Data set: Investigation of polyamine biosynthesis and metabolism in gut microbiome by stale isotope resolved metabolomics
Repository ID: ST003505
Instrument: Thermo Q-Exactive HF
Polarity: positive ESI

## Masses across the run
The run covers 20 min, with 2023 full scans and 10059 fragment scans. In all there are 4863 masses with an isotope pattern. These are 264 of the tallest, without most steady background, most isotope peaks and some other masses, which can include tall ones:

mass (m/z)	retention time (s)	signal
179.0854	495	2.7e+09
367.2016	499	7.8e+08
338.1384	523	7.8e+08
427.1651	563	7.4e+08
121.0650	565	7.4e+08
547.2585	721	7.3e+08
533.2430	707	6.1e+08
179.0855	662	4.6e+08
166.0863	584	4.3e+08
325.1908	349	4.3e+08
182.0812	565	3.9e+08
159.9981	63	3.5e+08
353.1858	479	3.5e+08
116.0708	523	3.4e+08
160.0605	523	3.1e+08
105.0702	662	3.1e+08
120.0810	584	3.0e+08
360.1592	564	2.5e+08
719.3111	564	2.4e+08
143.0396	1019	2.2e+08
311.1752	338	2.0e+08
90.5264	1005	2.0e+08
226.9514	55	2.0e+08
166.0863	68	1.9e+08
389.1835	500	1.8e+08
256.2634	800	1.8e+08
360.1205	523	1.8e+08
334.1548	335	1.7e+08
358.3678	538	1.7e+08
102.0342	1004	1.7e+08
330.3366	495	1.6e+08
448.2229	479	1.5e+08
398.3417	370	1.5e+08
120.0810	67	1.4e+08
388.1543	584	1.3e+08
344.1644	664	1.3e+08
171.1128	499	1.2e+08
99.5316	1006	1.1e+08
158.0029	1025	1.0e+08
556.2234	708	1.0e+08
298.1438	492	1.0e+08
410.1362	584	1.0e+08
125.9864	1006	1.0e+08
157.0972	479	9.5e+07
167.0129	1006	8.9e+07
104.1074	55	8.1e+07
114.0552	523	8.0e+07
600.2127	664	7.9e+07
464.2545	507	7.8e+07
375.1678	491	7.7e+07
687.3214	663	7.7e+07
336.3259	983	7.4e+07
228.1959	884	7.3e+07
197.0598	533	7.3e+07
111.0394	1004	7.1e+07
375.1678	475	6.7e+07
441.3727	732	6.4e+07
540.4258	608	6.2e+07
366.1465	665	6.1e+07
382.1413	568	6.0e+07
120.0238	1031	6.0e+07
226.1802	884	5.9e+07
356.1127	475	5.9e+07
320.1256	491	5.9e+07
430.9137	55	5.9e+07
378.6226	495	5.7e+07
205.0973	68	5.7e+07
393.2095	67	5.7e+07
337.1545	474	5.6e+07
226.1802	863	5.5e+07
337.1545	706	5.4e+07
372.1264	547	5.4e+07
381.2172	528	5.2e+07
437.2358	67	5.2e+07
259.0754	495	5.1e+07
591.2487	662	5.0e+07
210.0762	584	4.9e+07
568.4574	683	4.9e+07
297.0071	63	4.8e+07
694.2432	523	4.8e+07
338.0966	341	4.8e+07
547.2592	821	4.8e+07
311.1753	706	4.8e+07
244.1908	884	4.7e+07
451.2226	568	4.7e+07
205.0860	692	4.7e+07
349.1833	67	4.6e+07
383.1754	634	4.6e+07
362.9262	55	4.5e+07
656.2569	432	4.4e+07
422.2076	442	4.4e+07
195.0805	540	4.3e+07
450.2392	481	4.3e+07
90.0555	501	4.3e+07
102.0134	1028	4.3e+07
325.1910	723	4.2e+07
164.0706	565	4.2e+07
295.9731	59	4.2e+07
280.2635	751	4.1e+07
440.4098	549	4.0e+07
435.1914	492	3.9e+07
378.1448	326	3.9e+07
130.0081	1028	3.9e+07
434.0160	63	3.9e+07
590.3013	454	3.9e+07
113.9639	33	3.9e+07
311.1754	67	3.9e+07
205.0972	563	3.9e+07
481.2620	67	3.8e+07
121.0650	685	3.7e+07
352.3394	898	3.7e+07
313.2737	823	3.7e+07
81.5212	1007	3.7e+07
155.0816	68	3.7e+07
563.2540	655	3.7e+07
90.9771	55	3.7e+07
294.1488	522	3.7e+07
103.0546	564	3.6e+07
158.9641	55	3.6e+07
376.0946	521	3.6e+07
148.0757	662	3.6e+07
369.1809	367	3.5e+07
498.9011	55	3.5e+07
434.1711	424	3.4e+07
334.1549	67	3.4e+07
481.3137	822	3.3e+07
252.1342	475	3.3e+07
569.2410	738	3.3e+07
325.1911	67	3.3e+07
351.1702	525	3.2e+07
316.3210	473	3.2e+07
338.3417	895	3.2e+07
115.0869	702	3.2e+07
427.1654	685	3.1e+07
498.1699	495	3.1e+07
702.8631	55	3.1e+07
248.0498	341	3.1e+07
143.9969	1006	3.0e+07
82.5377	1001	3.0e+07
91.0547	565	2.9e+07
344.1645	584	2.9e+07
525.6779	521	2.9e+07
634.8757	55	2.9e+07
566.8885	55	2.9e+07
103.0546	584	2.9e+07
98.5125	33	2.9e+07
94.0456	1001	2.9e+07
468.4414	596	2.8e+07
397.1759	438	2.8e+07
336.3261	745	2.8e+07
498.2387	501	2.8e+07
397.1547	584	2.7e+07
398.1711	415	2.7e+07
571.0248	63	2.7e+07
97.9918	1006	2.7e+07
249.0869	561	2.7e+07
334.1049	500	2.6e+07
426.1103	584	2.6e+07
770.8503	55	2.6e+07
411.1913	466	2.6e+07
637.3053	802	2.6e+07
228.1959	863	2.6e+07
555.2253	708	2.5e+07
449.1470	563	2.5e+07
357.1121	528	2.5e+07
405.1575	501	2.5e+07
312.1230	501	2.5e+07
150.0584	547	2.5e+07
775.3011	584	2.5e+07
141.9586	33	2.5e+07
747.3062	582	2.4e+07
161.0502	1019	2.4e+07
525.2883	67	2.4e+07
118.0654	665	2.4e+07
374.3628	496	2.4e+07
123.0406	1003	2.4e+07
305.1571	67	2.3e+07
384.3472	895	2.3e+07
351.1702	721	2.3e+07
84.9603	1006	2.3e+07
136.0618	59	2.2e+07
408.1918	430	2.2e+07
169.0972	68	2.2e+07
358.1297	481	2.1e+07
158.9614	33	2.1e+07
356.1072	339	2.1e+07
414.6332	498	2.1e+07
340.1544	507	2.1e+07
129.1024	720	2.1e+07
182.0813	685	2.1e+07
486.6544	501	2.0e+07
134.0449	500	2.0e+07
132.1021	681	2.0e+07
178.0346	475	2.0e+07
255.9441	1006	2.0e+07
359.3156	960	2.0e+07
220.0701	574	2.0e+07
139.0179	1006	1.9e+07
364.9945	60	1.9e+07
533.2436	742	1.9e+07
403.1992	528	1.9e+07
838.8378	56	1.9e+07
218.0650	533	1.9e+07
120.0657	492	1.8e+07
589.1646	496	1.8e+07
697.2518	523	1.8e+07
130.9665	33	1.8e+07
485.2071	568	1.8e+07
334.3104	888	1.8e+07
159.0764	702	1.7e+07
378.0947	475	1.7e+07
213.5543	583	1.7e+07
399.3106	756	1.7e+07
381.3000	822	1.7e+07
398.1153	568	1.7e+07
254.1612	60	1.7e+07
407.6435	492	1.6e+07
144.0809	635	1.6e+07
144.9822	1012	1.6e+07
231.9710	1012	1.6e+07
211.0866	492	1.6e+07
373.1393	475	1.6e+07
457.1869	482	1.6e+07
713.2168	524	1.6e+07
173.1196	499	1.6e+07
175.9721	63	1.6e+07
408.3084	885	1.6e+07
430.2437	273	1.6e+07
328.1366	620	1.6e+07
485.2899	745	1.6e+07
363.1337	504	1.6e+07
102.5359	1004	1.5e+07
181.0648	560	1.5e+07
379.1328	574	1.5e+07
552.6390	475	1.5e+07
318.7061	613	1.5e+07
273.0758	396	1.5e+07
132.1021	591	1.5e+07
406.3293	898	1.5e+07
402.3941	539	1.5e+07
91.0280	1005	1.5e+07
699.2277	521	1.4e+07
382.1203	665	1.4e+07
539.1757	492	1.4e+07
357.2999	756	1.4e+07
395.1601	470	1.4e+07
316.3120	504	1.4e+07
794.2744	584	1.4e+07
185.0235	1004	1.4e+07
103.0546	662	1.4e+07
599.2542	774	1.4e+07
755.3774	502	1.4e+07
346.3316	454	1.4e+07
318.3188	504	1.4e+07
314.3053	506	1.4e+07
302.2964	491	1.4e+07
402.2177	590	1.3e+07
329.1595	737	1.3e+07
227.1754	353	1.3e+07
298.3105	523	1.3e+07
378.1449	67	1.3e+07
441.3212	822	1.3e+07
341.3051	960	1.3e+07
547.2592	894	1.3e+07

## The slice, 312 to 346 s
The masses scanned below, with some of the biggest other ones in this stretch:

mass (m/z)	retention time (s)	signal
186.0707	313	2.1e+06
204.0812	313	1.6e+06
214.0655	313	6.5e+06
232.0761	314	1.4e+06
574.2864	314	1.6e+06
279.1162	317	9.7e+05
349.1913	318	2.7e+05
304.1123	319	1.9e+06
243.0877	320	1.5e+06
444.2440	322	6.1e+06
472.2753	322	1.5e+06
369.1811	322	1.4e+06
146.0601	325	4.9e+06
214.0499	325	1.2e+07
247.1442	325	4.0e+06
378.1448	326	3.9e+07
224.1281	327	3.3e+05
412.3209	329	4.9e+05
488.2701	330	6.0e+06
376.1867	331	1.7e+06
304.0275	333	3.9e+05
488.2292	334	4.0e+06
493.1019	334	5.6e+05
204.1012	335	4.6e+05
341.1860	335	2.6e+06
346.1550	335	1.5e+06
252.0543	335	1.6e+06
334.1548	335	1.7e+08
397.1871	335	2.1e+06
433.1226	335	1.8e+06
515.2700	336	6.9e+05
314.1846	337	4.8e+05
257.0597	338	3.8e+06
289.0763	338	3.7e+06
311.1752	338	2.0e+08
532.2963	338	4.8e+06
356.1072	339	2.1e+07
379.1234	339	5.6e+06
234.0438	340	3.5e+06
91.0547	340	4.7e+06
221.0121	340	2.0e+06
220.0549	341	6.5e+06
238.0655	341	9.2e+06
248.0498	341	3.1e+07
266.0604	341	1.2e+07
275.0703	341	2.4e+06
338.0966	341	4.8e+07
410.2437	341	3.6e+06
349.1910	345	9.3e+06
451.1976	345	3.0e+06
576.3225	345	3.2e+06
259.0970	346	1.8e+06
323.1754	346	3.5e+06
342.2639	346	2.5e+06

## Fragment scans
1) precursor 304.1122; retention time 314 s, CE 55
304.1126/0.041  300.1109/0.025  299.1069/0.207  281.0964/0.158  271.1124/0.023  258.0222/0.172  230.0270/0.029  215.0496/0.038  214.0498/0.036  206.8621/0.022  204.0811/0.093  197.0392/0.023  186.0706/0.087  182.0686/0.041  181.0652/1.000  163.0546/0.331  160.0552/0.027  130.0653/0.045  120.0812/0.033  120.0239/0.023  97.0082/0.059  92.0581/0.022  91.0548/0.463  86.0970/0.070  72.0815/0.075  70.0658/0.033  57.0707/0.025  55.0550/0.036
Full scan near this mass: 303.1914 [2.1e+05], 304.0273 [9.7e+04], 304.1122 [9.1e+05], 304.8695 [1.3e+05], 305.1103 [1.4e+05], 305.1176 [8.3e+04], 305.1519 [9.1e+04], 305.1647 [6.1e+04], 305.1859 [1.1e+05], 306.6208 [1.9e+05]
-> Small ions: 91.0548 C7H7+, 86.0970 C5H12N+, 72.0815 C4H10N+. Possible markers: 91.0548 (benzyl or tropylium). Candidate ion formulas, none certain: C15H18N3O2S+ 0.46. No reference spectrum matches.

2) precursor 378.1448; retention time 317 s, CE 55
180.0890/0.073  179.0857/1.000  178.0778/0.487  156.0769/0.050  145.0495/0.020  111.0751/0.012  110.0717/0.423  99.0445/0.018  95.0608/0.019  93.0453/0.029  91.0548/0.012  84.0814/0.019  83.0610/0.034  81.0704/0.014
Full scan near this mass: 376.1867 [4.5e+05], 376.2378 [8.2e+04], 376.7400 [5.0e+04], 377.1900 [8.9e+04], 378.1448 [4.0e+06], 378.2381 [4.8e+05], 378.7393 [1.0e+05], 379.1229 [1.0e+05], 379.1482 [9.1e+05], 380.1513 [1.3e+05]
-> Ion C21H20N3O4+, likely [M+H]+ of C21H19N3O4; structure open.
Peaks:
- 110.0717 C5H8N3+
- 156.0769 C6H10N3O2+
- 178.0778 C14H10+•
- 179.0857 C14H11+
Structure candidates for C21H19N3O4 [M+H]+, most likely first:
- O=C(NC(Cc1cnc[nH]1)C(=O)O)OCC1c2ccccc2-c2ccccc21, p=0.55
- NC(Cc1cnc[nH]1)(C(=O)O)C(=O)OCC1c2ccccc2-c2ccccc21, p=0.04
- O=C(NC(Cc1ccn[nH]1)C(=O)O)OCC1c2ccccc2-c2ccccc21, p=0.04
- O=C(NC(Cn1cccn1)C(=O)O)OCC1c2ccccc2-c2ccccc21, p=0.03
- other, p=0.34

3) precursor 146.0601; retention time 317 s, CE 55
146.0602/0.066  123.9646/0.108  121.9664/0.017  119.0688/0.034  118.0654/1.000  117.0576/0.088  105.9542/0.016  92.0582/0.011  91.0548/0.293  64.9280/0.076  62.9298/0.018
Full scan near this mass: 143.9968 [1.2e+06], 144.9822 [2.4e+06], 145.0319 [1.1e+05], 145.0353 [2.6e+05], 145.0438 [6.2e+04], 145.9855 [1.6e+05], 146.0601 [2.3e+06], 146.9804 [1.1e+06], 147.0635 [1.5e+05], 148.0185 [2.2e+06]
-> The ion is C9H8NO+.
Peaks:
- 91.0548 C7H7+ (loss of C2HNO)
- 118.0654 C8H8N+ (loss of CO)
- 146.0602 C9H8NO+ precursor

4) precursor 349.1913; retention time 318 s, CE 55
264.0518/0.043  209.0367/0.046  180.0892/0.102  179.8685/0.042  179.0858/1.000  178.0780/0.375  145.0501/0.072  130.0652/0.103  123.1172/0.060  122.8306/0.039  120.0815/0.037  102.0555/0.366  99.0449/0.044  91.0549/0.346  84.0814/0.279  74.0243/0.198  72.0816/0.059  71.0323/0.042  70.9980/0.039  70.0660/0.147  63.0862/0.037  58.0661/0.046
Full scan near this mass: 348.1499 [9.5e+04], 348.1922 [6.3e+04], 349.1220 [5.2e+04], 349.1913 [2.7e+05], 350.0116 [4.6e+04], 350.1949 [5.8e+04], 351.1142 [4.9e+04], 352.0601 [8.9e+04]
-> C22H25N2O2+ fits the precursor's mass; [M+H]+ of C22H24N2O2. Structure not assigned.
Peaks:
- 58.0661 C3H8N+
- 70.0660 C4H8N+
- 72.0816 C4H10N+
- 74.0243 C2H4NO2+
- 84.0814 C5H10N+
- 91.0549 C7H7+
- 99.0449 C5H7O2+
- 102.0555 C4H8NO2+
- 123.1172 C9H15+
- 130.0652 C9H8N+
- 178.0780 C14H10+•
- 179.0858 C14H11+

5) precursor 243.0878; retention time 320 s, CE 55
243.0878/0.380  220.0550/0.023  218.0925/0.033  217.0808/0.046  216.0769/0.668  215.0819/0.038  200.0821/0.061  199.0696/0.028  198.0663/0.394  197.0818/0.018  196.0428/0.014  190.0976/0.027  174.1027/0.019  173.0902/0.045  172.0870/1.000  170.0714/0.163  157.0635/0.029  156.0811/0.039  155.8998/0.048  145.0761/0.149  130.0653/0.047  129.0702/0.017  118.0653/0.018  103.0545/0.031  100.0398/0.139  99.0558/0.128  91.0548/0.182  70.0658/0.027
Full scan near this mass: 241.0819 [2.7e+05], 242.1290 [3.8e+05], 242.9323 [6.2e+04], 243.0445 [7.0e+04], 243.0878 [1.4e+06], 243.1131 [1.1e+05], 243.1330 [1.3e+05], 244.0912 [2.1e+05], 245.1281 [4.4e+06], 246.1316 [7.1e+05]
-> C12H10N4O2, seen as [M+H]+; assigned to lumichrome, Cc1cc2nc3[nH]c(=O)[nH]c(=O)c3nc2cc1C. Likely class: Pteridines and derivatives.
Peaks:
- 91.0548 C7H7+
- 99.0558 C4H7N2O+
- 100.0398 C4H6NO2+
- 130.0653 C9H8N+
- 145.0761 C9H9N2+ (loss of C3H2N2O2)
- 170.0714 C10H8N3+ (loss of C2H3NO2)
- 172.0870 C10H10N3+ (loss of C2HNO2)
- 198.0663 C11H8N3O+ (loss of CH3NO)
- 200.0821 C11H10N3O+ (loss of HNCO)
- 216.0769 C11H10N3O2+ (loss of HCN)
- 243.0878 C12H11N4O2+ precursor
Structure candidates for C12H10N4O2 [M+H]+, most likely first:
- lumichrome, Cc1cc2nc3[nH]c(=O)[nH]c(=O)c3nc2cc1C, p=0.91
- other, p=0.09

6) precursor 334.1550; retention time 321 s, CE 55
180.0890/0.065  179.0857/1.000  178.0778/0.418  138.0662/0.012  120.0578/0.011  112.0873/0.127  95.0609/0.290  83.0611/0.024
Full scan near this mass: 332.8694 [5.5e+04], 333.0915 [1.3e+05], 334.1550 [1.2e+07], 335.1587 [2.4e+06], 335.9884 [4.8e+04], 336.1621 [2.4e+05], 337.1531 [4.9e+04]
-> Ion C20H20N3O2+, likely [M+H]+ of C20H19N3O2; structure open. Likely class: Fluorenes.
Peaks:
- 95.0609 C5H7N2+
- 112.0873 C5H10N3+
- 178.0778 C14H10+•
- 179.0857 C14H11+

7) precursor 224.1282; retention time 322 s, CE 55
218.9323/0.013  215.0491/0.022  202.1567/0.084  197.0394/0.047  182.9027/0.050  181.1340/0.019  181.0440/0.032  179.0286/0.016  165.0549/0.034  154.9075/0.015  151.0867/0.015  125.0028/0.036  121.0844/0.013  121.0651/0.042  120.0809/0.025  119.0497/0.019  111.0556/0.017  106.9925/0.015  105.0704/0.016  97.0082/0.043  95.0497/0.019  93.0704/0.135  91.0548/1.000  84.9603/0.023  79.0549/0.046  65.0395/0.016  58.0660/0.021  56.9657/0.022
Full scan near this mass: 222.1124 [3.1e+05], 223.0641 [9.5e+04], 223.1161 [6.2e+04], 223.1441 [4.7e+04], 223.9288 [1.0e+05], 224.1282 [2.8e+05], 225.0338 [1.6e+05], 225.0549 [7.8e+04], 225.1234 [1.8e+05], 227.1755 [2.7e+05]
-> The ion is C12H18NO3+.
Peaks:
- 79.0549 C6H7+
- 91.0548 C7H7+
- 93.0704 C7H9+
- 121.0651 C8H9O+

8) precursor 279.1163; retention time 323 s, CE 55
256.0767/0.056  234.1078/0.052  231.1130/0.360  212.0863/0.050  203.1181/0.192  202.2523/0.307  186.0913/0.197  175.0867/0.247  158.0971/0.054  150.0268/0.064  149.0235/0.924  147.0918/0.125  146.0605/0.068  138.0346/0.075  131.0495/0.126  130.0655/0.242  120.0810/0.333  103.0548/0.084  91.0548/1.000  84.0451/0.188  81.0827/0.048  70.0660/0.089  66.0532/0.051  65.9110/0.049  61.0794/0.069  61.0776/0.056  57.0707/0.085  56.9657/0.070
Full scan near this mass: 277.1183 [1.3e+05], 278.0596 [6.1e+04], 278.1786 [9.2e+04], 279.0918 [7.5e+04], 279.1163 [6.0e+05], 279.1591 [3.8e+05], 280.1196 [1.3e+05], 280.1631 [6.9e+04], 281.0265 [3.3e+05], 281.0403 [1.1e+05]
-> Losses from the precursor: CH4S to 231.1130. Small ions: 158.0971 C11H12N+, 147.0918 C9H11N2+, 130.0655 C9H8N+, 120.0810 C8H10N+, 103.0548 C8H7+, 91.0548 C7H7+, 84.0451 C4H6NO+. Possible markers: 130.0655 (indole methylene), 120.0810 (phenylalanine immonium), 91.0548 (benzyl or tropylium). No confident formula. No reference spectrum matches.

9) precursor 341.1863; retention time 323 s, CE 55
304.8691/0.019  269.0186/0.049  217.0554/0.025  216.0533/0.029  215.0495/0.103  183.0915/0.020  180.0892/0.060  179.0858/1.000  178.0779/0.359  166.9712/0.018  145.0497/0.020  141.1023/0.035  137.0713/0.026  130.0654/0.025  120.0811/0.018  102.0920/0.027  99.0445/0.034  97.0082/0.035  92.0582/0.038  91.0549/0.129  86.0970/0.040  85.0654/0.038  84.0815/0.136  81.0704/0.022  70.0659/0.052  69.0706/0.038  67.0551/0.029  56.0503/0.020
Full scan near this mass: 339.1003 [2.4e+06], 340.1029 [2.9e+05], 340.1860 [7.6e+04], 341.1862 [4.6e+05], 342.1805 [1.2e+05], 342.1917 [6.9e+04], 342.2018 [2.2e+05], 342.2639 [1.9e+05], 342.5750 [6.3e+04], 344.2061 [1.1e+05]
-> The ion is C20H25N2O3+. Likely class: Fluorenes.
Peaks:
- 70.0659 C4H8N+
- 84.0815 C5H10N+
- 86.0970 C5H12N+
- 91.0549 C7H7+
- 178.0779 C14H10+•
- 179.0858 C14H11+
Structure candidates for C20H21NO3 [M+NH4]+, most likely first:
- Fmoc-Prolinol, O=C(OCC1c2ccccc2-c2ccccc21)N1CCCC1CO, p=0.18
- other, p=0.82

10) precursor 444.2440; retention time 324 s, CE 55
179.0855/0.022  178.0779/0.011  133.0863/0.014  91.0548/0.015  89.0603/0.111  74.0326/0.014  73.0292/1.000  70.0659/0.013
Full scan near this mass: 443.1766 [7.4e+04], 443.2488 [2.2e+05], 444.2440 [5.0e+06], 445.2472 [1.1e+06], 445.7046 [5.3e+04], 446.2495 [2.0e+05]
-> Ion C18H38NO11+, likely [M+NH4]+ of C18H34O11; structure open.
Peaks:
- 73.0292 C3H5O2+
- 89.0603 C4H9O2+
Structure candidates for C18H34O11 [M+NH4]+, most likely first:
- O=C(O)CCOCCOCCOCCOCCOCCOCCOCCC(=O)O, p=0.15
- O=COCCOCCOCCOCCOCCOCCOCCOCCOC=O (in silico), p=0.14
- other, p=0.71

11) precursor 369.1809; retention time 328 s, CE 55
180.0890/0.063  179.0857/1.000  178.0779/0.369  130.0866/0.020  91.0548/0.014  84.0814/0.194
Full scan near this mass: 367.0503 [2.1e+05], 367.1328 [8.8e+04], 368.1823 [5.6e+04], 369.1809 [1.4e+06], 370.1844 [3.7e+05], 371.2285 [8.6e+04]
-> Ion C21H25N2O4+, likely [M+H]+ of C21H24N2O4; structure open. Likely class: Fluorenes.
Peaks:
- 84.0814 C5H10N+
- 178.0779 C14H10+•
- 179.0857 C14H11+

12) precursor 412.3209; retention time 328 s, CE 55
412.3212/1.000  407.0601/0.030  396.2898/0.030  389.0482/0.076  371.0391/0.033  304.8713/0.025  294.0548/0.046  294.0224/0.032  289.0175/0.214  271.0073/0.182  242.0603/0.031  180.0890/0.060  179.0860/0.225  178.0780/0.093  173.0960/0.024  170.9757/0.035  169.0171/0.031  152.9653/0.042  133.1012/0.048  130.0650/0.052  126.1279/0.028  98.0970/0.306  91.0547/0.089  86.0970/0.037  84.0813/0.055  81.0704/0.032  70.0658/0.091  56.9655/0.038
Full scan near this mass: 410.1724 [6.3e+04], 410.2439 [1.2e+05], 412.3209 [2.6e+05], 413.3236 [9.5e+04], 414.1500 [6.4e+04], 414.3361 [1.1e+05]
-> The ion is C27H42NO2+.
Peaks:
- 70.0658 C4H8N+
- 81.0704 C6H9+
- 84.0813 C5H10N+
- 86.0970 C5H12N+
- 91.0547 C7H7+
- 98.0970 C6H12N+
- 126.1279 C8H16N+
- 130.0650 C9H8N+
- 133.1012 C10H13+
- 173.0960 C12H13O+
- 178.0780 C14H10+•
- 179.0860 C14H11+
- 412.3212 C27H42NO2+ precursor

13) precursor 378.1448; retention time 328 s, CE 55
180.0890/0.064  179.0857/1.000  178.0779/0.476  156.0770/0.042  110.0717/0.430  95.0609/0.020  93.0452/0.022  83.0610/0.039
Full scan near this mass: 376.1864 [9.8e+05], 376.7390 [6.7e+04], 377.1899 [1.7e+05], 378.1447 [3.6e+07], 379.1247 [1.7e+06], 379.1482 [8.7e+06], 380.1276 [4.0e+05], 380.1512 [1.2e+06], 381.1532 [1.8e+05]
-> Ion C21H20N3O4+, likely [M+H]+ of C21H19N3O4; structure open.
Peaks:
- 110.0717 C5H8N3+
- 156.0770 C6H10N3O2+
- 178.0779 C14H10+•
- 179.0857 C14H11+
Structure candidates for C21H19N3O4 [M+H]+, most likely first:
- O=C(NC(Cc1cnc[nH]1)C(=O)O)OCC1c2ccccc2-c2ccccc21, p=0.55
- NC(Cc1cnc[nH]1)(C(=O)O)C(=O)OCC1c2ccccc2-c2ccccc21, p=0.04
- O=C(NC(Cc1ccn[nH]1)C(=O)O)OCC1c2ccccc2-c2ccccc21, p=0.04
- O=C(NC(Cn1cccn1)C(=O)O)OCC1c2ccccc2-c2ccccc21, p=0.03
- other, p=0.34

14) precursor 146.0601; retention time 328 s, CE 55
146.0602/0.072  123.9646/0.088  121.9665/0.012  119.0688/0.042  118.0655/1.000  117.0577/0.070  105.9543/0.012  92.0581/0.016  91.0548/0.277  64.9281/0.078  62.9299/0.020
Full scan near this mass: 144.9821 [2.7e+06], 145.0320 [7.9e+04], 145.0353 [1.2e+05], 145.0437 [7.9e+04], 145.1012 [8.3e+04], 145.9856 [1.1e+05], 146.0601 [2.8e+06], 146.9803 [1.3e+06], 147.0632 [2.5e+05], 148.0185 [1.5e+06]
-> The ion is C9H8NO+.
Peaks:
- 91.0548 C7H7+ (loss of C2HNO)
- 118.0655 C8H8N+ (loss of CO)
- 146.0602 C9H8NO+ precursor

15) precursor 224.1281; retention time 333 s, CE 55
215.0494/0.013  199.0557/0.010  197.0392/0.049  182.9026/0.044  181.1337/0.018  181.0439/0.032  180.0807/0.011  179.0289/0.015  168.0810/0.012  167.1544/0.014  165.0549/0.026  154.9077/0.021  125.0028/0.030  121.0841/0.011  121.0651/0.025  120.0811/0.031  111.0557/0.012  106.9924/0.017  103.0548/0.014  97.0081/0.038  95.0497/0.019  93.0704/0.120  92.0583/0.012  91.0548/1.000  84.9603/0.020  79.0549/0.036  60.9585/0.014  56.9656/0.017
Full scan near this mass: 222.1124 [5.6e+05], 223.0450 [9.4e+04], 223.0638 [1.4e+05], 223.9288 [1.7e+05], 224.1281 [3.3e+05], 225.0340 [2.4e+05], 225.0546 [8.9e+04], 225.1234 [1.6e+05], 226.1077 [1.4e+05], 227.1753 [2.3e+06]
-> The ion is C12H18NO3+.
Peaks:
- 91.0548 C7H7+
- 93.0704 C7H9+

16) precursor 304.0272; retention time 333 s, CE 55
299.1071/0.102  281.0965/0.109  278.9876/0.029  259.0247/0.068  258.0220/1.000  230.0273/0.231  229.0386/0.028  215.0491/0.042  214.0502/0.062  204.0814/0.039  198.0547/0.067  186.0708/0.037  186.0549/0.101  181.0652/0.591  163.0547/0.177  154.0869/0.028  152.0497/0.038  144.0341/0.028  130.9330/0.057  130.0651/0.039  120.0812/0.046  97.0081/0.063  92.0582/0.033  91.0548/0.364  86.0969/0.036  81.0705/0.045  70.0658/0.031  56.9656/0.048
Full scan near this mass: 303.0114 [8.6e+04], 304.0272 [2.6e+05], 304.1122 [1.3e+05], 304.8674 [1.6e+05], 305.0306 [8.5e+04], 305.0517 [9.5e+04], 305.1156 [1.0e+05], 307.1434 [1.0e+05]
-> Losses from the precursor: CH2O2 to 258.0220, C2H2O3 to 230.0273. Small ions: 91.0548 C7H7+. Possible markers: 91.0548 (benzyl or tropylium). No confident formula. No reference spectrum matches.

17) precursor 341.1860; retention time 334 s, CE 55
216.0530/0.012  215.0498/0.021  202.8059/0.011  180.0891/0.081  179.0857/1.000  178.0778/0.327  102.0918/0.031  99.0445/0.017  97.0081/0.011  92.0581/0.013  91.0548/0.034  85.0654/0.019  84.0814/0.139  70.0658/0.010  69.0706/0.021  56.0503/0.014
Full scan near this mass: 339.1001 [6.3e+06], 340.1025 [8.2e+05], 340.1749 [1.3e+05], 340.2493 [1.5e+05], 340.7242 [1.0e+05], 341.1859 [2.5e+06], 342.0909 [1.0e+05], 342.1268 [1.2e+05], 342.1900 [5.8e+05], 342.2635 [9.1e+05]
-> The ion is C20H25N2O3+.
Peaks:
- 84.0814 C5H10N+
- 178.0778 C14H10+•
- 179.0857 C14H11+

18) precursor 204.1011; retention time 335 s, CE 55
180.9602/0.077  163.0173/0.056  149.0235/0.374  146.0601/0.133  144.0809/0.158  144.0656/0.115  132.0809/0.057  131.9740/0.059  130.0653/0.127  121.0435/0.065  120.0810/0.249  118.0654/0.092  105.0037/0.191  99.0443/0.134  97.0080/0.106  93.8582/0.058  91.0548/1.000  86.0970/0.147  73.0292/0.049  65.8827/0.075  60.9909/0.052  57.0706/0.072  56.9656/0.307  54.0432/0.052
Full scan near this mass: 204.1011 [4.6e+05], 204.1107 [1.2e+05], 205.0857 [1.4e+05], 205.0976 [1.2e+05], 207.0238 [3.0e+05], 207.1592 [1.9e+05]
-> Losses from the precursor: C2H4O2 to 144.0809. Small ions: 144.0809 C10H10N+, 132.0809 C9H10N+, 130.0653 C9H8N+, 120.0810 C8H10N+, 118.0654 C8H8N+, 99.0443 C5H7O2+, 91.0548 C7H7+, 86.0970 C5H12N+. Possible markers: 120.0810 (phenylalanine immonium), 91.0548 (benzyl or tropylium). No confident formula. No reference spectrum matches.

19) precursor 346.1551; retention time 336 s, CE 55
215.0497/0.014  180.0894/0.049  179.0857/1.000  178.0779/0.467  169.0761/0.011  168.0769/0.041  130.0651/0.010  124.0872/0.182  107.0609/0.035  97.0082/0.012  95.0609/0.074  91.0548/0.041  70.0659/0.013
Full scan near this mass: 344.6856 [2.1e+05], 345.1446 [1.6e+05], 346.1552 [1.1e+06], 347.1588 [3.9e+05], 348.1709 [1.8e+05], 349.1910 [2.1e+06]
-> Ion C21H20N3O2+, likely [M+H]+ of C21H19N3O2; structure open. Likely class: Fluorenes.
Peaks:
- 91.0548 C7H7+
- 95.0609 C5H7N2+
- 124.0872 C6H10N3+
- 168.0769 C7H10N3O2+
- 178.0779 C14H10+•
- 179.0857 C14H11+
Structure candidates for C21H19N3O2 [M+H]+, most likely first:
- C=Nc1cc(NC(=O)OCC2c3ccccc3-c3ccccc32)n(C)c1, p=0.05
- O=C(OCC1c2ccccc2-c2ccccc21)N1CCc2[nH]ncc2C1 (in silico), p=0.04
- O=C(NCC=Cc1cn[nH]c1)OCC1c2ccccc2-c2ccccc21, p=0.03
- other, p=0.88

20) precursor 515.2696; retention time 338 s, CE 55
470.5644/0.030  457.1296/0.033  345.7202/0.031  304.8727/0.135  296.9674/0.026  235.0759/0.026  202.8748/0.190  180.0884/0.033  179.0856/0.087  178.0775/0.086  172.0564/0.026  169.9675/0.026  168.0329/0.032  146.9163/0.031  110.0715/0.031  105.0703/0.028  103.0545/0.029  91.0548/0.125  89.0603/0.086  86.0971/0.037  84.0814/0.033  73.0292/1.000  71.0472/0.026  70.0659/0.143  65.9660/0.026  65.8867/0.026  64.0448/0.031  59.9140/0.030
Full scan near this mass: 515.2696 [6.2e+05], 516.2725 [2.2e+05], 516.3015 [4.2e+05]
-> Small ions: 91.0548 C7H7+, 89.0603 C4H9O2+, 73.0292 C3H5O2+. No confident formula. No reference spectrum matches.

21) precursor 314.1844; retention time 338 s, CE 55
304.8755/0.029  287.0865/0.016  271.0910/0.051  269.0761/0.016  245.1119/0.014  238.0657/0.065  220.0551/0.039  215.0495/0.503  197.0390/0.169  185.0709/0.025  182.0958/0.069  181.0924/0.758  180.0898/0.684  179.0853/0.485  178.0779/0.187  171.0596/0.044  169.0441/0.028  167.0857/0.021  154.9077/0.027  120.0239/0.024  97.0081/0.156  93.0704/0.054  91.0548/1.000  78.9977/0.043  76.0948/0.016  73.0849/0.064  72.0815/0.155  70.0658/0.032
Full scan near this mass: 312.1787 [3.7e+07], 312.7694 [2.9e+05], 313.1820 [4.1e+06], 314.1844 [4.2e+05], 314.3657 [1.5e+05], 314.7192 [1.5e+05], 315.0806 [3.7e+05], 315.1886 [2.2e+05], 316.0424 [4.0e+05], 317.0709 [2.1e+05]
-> Small ions: 93.0704 C7H9+, 91.0548 C7H7+, 72.0815 C4H10N+. Possible markers: 91.0548 (benzyl or tropylium). No confident formula. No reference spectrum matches.

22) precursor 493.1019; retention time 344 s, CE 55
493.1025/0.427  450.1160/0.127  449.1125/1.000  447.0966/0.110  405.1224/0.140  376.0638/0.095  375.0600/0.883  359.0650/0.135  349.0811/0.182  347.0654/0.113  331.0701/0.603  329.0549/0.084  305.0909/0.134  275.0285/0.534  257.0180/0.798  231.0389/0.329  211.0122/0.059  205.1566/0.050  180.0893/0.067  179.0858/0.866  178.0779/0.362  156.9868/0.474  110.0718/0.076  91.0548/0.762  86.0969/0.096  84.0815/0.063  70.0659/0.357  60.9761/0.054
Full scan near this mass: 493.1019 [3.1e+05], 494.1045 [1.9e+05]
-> Losses from the precursor: CO2 to 449.1125. Small ions: 110.0718 C5H8N3+, 91.0548 C7H7+, 86.0969 C5H12N+, 84.0815 C5H10N+. Possible markers: 91.0548 (benzyl or tropylium). No confident formula. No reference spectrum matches.

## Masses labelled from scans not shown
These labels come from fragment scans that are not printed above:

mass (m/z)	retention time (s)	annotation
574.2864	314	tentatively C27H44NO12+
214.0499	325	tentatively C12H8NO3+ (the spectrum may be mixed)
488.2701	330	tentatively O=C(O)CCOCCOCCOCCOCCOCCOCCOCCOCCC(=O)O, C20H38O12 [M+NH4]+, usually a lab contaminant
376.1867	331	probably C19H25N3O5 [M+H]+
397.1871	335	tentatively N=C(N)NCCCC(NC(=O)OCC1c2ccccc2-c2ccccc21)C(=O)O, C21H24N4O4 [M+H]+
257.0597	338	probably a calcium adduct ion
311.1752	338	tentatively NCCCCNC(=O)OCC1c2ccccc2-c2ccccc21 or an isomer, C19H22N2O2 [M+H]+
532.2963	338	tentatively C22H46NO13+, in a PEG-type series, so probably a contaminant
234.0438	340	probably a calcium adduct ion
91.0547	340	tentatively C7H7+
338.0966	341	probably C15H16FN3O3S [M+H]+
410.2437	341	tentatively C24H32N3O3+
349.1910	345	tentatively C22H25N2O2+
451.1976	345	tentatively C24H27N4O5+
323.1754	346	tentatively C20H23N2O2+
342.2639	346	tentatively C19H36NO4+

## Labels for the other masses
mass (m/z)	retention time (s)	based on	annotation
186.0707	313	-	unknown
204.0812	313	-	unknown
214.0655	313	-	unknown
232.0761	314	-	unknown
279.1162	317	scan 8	unknown
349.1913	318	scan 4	probably C22H24N2O2 [M+H]+
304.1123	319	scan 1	unknown
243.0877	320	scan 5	lumichrome, C12H10N4O2 [M+H]+
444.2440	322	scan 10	probably C18H34O11 [M+NH4]+, in a PEG-type series, so probably a contaminant
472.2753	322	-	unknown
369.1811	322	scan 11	probably C21H24N2O4 [M+H]+
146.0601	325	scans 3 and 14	C9H8NO+
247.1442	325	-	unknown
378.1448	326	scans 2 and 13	probably C21H19N3O4 [M+H]+
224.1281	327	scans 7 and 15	C12H18NO3+
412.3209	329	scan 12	C27H42NO2+
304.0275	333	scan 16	unknown
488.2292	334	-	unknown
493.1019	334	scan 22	unknown
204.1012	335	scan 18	unknown
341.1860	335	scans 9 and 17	C20H25N2O3+
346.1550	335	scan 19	probably C21H19N3O2 [M+H]+
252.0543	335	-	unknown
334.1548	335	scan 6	probably C20H19N3O2 [M+H]+
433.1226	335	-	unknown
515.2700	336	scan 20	unknown
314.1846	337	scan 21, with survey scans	probably an isotope peak of 311.1752
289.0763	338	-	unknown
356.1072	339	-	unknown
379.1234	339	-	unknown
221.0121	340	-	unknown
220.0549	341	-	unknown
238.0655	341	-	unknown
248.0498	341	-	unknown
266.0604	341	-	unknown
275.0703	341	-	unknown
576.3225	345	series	probably an ethoxylated polymer, one of a series with steps of C2H4O
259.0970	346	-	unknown